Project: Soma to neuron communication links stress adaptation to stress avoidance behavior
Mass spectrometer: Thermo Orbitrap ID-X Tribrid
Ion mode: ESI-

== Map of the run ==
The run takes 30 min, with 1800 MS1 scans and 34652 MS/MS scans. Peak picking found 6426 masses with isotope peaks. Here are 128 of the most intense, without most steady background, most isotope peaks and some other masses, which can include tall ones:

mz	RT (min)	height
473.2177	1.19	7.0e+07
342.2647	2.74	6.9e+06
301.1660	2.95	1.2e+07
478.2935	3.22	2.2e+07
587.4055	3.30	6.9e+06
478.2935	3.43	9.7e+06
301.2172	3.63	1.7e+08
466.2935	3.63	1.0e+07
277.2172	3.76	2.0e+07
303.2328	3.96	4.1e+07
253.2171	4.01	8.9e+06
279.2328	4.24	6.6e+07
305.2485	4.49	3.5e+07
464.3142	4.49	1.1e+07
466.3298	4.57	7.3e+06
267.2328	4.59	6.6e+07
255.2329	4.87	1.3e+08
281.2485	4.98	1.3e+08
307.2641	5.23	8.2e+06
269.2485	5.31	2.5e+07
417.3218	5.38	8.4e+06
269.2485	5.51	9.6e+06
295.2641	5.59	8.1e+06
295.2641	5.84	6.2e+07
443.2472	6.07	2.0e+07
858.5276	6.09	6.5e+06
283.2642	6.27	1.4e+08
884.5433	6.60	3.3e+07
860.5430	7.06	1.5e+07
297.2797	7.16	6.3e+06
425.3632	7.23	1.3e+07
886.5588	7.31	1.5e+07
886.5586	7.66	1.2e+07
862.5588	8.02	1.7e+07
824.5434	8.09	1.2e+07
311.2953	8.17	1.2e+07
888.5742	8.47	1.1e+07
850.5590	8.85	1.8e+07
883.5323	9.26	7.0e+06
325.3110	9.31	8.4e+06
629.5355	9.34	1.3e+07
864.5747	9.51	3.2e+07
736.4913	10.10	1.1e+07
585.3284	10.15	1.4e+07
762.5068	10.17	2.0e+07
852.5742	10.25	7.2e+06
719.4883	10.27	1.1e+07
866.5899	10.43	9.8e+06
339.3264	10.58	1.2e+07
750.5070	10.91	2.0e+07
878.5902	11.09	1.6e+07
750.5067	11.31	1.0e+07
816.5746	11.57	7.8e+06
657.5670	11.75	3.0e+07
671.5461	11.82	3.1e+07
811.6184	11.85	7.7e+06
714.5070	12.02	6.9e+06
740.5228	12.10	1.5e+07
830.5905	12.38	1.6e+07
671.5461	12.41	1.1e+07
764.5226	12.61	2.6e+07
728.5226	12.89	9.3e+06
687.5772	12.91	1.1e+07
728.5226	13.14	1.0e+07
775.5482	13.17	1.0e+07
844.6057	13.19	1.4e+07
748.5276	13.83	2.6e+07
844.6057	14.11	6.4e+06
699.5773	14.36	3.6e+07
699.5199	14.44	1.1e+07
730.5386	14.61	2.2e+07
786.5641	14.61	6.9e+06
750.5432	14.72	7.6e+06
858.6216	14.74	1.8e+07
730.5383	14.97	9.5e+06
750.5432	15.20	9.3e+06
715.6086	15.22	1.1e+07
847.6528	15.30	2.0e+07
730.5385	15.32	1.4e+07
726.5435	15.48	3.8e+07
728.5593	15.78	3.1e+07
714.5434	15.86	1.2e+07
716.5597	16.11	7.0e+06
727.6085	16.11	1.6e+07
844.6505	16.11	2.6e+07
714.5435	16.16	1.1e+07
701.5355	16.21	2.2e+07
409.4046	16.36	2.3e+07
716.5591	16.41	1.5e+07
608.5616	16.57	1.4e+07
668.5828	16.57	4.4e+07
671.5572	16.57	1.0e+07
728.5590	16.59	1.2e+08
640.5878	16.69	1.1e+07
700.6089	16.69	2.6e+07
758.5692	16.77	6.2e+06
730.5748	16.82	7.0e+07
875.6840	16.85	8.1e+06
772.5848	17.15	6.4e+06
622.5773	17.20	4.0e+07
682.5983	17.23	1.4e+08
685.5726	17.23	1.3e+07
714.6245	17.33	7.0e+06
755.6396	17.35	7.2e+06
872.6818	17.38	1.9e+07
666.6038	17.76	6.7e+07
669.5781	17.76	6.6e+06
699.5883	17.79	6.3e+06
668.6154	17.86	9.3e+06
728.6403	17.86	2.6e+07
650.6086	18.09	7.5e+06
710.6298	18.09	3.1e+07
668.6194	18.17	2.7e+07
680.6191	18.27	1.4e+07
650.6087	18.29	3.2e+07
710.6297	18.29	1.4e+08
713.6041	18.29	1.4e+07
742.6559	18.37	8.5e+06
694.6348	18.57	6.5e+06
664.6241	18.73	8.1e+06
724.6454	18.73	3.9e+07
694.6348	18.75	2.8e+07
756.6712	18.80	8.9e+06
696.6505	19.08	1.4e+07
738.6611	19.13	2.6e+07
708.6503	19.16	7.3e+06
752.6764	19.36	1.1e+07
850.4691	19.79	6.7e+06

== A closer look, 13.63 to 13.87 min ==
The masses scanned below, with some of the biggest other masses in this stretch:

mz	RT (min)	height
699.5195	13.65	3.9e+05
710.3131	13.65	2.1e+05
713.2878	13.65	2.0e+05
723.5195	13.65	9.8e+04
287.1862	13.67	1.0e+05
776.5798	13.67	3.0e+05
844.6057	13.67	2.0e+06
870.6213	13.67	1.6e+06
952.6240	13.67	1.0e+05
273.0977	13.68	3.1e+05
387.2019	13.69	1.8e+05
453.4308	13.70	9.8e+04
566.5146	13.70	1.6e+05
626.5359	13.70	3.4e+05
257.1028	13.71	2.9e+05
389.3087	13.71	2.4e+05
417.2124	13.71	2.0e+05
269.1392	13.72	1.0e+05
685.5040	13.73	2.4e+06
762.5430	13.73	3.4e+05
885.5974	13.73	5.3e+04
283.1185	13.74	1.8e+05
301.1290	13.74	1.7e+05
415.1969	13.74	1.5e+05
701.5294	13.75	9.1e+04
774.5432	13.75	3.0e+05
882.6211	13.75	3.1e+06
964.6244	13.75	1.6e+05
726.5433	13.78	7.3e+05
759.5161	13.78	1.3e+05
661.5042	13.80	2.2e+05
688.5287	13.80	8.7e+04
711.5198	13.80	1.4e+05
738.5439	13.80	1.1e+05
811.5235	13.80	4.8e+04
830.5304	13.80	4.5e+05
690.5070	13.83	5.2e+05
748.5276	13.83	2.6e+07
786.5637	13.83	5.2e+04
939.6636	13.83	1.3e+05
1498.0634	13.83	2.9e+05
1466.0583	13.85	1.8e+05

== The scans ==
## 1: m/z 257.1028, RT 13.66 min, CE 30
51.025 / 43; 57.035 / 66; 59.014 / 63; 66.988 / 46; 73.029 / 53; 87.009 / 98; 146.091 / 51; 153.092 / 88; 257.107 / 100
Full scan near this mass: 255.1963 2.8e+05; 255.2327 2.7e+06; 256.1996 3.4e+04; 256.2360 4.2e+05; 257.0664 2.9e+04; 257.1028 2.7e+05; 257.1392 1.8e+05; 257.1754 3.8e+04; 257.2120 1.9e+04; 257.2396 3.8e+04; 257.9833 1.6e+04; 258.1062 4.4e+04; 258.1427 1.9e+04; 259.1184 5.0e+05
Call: Ion formula C12H17O6-; adduct and structure open.
Annotated peaks: 153.092 C9H13O2-; 87.009 C3H3O3-; 73.029 C3H5O2-; 59.014 C2H3O2-; 57.035 C3H5O-

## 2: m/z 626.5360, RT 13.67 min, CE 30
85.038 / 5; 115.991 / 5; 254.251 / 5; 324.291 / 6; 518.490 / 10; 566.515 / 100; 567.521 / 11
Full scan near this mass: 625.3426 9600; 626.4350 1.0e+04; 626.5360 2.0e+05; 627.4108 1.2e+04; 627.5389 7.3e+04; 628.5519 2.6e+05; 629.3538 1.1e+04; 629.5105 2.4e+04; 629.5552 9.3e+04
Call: Likely formula C35H69NO4 ([M+CH3COO]-, ion C37H72NO6-).
Annotated peaks: 566.515 C35H68NO4-; 324.291 C20H38NO2-

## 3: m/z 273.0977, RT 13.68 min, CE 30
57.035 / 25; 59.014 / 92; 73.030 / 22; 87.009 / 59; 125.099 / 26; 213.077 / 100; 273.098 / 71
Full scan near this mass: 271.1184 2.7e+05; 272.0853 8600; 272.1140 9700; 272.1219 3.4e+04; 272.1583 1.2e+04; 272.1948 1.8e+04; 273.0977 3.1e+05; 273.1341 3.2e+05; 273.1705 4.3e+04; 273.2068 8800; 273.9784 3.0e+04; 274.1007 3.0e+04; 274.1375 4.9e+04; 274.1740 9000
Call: Ion formula C12H17O7-; adduct and structure open.
Annotated peaks: 273.098 precursor; 213.077 C10H13O5-; 87.009 C3H3O3-; 73.030 C3H5O2-; 59.014 C2H3O2-; 57.035 C3H5O-

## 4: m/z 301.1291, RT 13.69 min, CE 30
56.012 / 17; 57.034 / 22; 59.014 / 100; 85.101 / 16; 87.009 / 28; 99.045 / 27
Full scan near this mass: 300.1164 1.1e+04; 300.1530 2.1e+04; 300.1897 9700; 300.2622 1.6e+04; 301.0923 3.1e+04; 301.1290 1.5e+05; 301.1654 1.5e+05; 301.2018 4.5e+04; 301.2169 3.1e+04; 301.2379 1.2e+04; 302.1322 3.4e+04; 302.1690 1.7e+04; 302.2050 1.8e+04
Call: Ion formula C14H21O7-; adduct and structure open.
Annotated peaks: 99.045 C5H7O2-; 87.009 C3H3O3-; 59.014 C2H3O2-; 57.034 C3H5O-

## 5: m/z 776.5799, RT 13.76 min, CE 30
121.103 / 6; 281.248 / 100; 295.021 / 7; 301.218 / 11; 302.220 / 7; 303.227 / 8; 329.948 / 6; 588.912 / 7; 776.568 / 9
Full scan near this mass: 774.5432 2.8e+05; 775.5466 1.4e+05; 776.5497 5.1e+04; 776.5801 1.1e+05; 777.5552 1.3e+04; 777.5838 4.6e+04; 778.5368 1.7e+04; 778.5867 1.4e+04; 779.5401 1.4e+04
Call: Tentatively the lipid PC O-33:1 (C41H82NO7P, [M+HCOO]-).
Annotated peaks: 301.218 C20H29O2-; 281.248 C18H33O2-

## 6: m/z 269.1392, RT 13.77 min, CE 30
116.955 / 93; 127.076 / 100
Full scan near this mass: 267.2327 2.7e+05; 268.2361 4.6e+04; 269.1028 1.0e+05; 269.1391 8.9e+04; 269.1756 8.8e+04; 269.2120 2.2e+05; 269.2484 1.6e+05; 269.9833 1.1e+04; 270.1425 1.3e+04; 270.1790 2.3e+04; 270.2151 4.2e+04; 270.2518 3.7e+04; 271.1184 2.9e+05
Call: Ion formula C14H21O5-; adduct and structure open. A better scan would help confirm this. The spectrum may be mixed.
Annotated peaks: 127.076 C7H11O2-

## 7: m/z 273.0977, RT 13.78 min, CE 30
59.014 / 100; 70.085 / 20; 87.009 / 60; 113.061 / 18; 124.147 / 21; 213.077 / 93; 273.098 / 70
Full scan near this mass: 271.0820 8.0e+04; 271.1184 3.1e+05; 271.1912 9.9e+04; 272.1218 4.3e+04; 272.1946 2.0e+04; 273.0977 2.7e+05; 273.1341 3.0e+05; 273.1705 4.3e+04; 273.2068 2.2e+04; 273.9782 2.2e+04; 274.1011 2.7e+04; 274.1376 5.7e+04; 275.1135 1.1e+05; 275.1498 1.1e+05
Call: Ion formula C12H17O7-; adduct and structure open.
Annotated peaks: 273.098 precursor; 213.077 C10H13O5-; 113.061 C6H9O2-; 87.009 C3H3O3-; 59.014 C2H3O2-

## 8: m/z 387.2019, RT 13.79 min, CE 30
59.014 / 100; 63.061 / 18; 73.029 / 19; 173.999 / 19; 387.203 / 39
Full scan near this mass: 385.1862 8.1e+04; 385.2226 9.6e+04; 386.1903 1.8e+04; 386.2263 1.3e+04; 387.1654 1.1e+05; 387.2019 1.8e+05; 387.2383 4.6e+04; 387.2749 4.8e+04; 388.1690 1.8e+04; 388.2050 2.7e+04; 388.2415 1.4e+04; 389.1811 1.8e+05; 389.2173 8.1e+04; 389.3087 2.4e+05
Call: Ion formula probably C19H31O8-. The spectrum may be mixed.
Annotated peaks: 387.203 precursor; 73.029 C3H5O2-; 59.014 C2H3O2-

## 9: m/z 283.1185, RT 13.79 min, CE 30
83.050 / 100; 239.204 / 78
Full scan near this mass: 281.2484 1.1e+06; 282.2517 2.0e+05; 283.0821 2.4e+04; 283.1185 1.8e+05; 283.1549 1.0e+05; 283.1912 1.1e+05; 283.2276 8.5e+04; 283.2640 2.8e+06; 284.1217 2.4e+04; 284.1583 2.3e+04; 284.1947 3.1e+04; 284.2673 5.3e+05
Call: Ion formula probably C14H19O6-. A better scan would help confirm this. The spectrum may be mixed.
Annotated peaks: 83.050 C5H7O-

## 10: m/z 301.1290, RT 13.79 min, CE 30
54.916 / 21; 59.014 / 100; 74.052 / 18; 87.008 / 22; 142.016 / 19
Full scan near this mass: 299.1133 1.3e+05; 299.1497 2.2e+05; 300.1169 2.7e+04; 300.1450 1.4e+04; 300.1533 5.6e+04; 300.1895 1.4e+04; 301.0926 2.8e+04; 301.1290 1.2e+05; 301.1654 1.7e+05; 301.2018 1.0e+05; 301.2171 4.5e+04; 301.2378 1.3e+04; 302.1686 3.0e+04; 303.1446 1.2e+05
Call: Ion formula probably C14H21O7-. The spectrum may be mixed.
Annotated peaks: 87.008 C3H3O3-; 59.014 C2H3O2-

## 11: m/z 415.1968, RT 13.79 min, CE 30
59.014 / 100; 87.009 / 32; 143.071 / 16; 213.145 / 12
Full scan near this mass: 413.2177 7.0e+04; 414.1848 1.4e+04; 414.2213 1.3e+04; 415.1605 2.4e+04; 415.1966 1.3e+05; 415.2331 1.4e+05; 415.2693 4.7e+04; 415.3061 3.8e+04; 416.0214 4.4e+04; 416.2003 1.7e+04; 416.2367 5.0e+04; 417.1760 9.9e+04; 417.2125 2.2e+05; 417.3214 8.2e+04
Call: Ion formula probably C20H31O9-. The spectrum may be mixed.
Annotated peaks: 143.071 C7H11O3-; 87.009 C3H3O3-; 59.014 C2H3O2-

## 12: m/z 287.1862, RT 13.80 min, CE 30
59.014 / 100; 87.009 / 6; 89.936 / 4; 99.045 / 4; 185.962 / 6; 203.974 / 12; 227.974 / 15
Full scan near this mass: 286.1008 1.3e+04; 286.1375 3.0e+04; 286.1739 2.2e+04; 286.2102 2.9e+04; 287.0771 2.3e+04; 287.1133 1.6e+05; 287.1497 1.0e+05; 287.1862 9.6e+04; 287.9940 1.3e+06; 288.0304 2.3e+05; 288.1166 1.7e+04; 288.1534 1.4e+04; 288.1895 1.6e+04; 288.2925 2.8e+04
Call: Ion formula probably C15H27O5-. This ion alone may not settle the call. The spectrum may be mixed.
Annotated peaks: 99.045 C5H7O2-; 87.009 C3H3O3-; 59.014 C2H3O2-

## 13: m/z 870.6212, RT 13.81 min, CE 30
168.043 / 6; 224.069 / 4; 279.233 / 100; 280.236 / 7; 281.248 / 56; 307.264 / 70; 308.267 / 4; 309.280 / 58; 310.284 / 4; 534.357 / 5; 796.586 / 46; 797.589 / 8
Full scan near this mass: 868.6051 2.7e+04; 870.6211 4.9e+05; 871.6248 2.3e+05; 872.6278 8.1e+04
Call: [M+CH3COO]- of PC 38:3, C46H86NO8P (rule-based lipid annotation).
Annotated peaks: 796.586 C45H83NO8P-; 534.357 C27H53NO7P-; 309.280 C20H37O2-; 307.264 C20H35O2-; 281.248 C18H33O2-; 279.233 C18H31O2-; 224.069 C7H15NO5P-; 168.043 C4H11NO4P-

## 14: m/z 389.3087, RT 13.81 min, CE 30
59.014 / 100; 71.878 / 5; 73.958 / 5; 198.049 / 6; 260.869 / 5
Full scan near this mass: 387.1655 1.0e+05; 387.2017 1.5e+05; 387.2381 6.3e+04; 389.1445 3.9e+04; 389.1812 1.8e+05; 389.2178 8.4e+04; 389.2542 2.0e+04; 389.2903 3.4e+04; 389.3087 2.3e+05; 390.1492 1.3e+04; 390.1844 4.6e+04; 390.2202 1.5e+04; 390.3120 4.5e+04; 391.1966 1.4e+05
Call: Tentative formulas, best first: C22H45O3S- 0.18. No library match. The spectrum may be mixed.

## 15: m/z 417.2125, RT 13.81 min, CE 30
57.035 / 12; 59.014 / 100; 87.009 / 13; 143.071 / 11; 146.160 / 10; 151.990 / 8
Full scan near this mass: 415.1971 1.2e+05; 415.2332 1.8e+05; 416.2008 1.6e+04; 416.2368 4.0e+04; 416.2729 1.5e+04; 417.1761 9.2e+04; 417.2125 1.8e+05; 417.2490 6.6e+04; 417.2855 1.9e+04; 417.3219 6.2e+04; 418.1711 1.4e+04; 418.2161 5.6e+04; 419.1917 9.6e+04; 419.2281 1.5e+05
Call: Ion formula C20H33O9-; adduct and structure open.
Annotated peaks: 143.071 C7H11O3-; 87.009 C3H3O3-; 59.014 C2H3O2-; 57.035 C3H5O-

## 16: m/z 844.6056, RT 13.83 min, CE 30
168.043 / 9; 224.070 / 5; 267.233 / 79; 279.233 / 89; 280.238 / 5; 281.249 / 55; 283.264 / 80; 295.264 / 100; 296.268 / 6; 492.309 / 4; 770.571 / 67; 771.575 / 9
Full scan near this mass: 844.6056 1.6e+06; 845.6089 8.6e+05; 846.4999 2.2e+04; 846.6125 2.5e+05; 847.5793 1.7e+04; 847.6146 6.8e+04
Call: Level 3: PC 36:2 | C44H84NO8P | [M+CH3COO]-.
Annotated peaks: 770.571 C43H81NO8P-; 492.309 C24H47NO7P-; 295.264 C19H35O2-; 283.264 C18H35O2-; 281.249 C18H33O2-; 279.233 C18H31O2-; 267.233 C17H31O2-; 224.070 C7H15NO5P-; 168.043 C4H11NO4P-

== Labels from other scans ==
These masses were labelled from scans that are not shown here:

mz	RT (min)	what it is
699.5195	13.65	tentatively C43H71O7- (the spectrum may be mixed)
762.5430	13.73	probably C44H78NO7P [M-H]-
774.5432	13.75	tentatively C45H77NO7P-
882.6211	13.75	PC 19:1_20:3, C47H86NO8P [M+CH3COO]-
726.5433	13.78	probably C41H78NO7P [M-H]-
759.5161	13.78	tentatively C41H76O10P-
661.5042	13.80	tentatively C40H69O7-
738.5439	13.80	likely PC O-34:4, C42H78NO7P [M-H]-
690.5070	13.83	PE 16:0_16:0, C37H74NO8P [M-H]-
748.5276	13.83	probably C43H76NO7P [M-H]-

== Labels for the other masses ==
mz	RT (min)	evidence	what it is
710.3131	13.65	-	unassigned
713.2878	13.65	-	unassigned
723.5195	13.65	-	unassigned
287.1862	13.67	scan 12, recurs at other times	tentatively C15H27O5- (the spectrum may be mixed) (perhaps background, or a peak's tail)
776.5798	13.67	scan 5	tentatively PC O-33:1, C41H82NO7P [M+HCOO]-
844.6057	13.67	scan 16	PC 36:2, C44H84NO8P [M+CH3COO]-
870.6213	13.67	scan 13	PC 38:3, C46H86NO8P [M+CH3COO]-
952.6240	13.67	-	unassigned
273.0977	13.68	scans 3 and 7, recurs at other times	C12H17O7- (perhaps background, or a peak's tail)
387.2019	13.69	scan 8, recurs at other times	tentatively C19H31O8- (the spectrum may be mixed) (perhaps background, or a peak's tail)
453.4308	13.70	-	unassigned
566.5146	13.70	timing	probably [M-H]- of the molecule that gives 626.5359 (C35H69NO4)
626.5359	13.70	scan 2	probably C35H69NO4 [M+CH3COO]-
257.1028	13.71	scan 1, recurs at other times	C12H17O6- (perhaps background, or a peak's tail)
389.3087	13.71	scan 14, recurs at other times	unassigned (perhaps background, or a peak's tail)
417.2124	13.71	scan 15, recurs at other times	C20H33O9- (perhaps background, or a peak's tail)
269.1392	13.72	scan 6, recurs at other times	probably C14H21O5- (the spectrum may be mixed) (perhaps background, or a peak's tail)
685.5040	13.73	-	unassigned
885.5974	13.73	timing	probably [M+NO3]- of the molecule that gives 882.6211 (PC 19:1_20:3)
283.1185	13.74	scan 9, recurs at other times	tentatively C14H19O6- (the spectrum may be mixed) (perhaps background, or a peak's tail)
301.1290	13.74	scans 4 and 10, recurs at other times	C14H21O7- (perhaps background, or a peak's tail)
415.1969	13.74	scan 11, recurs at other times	tentatively C20H31O9- (the spectrum may be mixed) (perhaps background, or a peak's tail)
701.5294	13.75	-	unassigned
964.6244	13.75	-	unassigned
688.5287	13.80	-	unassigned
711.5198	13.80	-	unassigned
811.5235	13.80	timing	probably [M+NO3]- of the molecule that gives 748.5276 (C43H76NO7P)
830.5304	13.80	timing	probably [M-H+CH3COONa]- of the molecule that gives 748.5276 (C43H76NO7P)
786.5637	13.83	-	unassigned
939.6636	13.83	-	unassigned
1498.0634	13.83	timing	probably [2M-H]- of the molecule that gives 748.5276 (C43H76NO7P)
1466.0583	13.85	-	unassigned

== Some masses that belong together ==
- At 13.70 min, 2 masses probably come from one molecule, C35H69NO4: 626.5359 [M+CH3COO]- and 566.5146 [M-H]-.
- At 13.75 min, 2 masses probably come from one molecule, PC 19:1_20:3 (C47H86NO8P): 882.6211 [M+CH3COO]- and 885.5974 [M+NO3]-.
- At 13.83 min, 4 masses probably come from one molecule, C43H76NO7P: 748.5276 [M-H]-, 811.5235 [M+NO3]-, 830.5304 [M-H+CH3COONa]- and 1498.0634 [2M-H]-.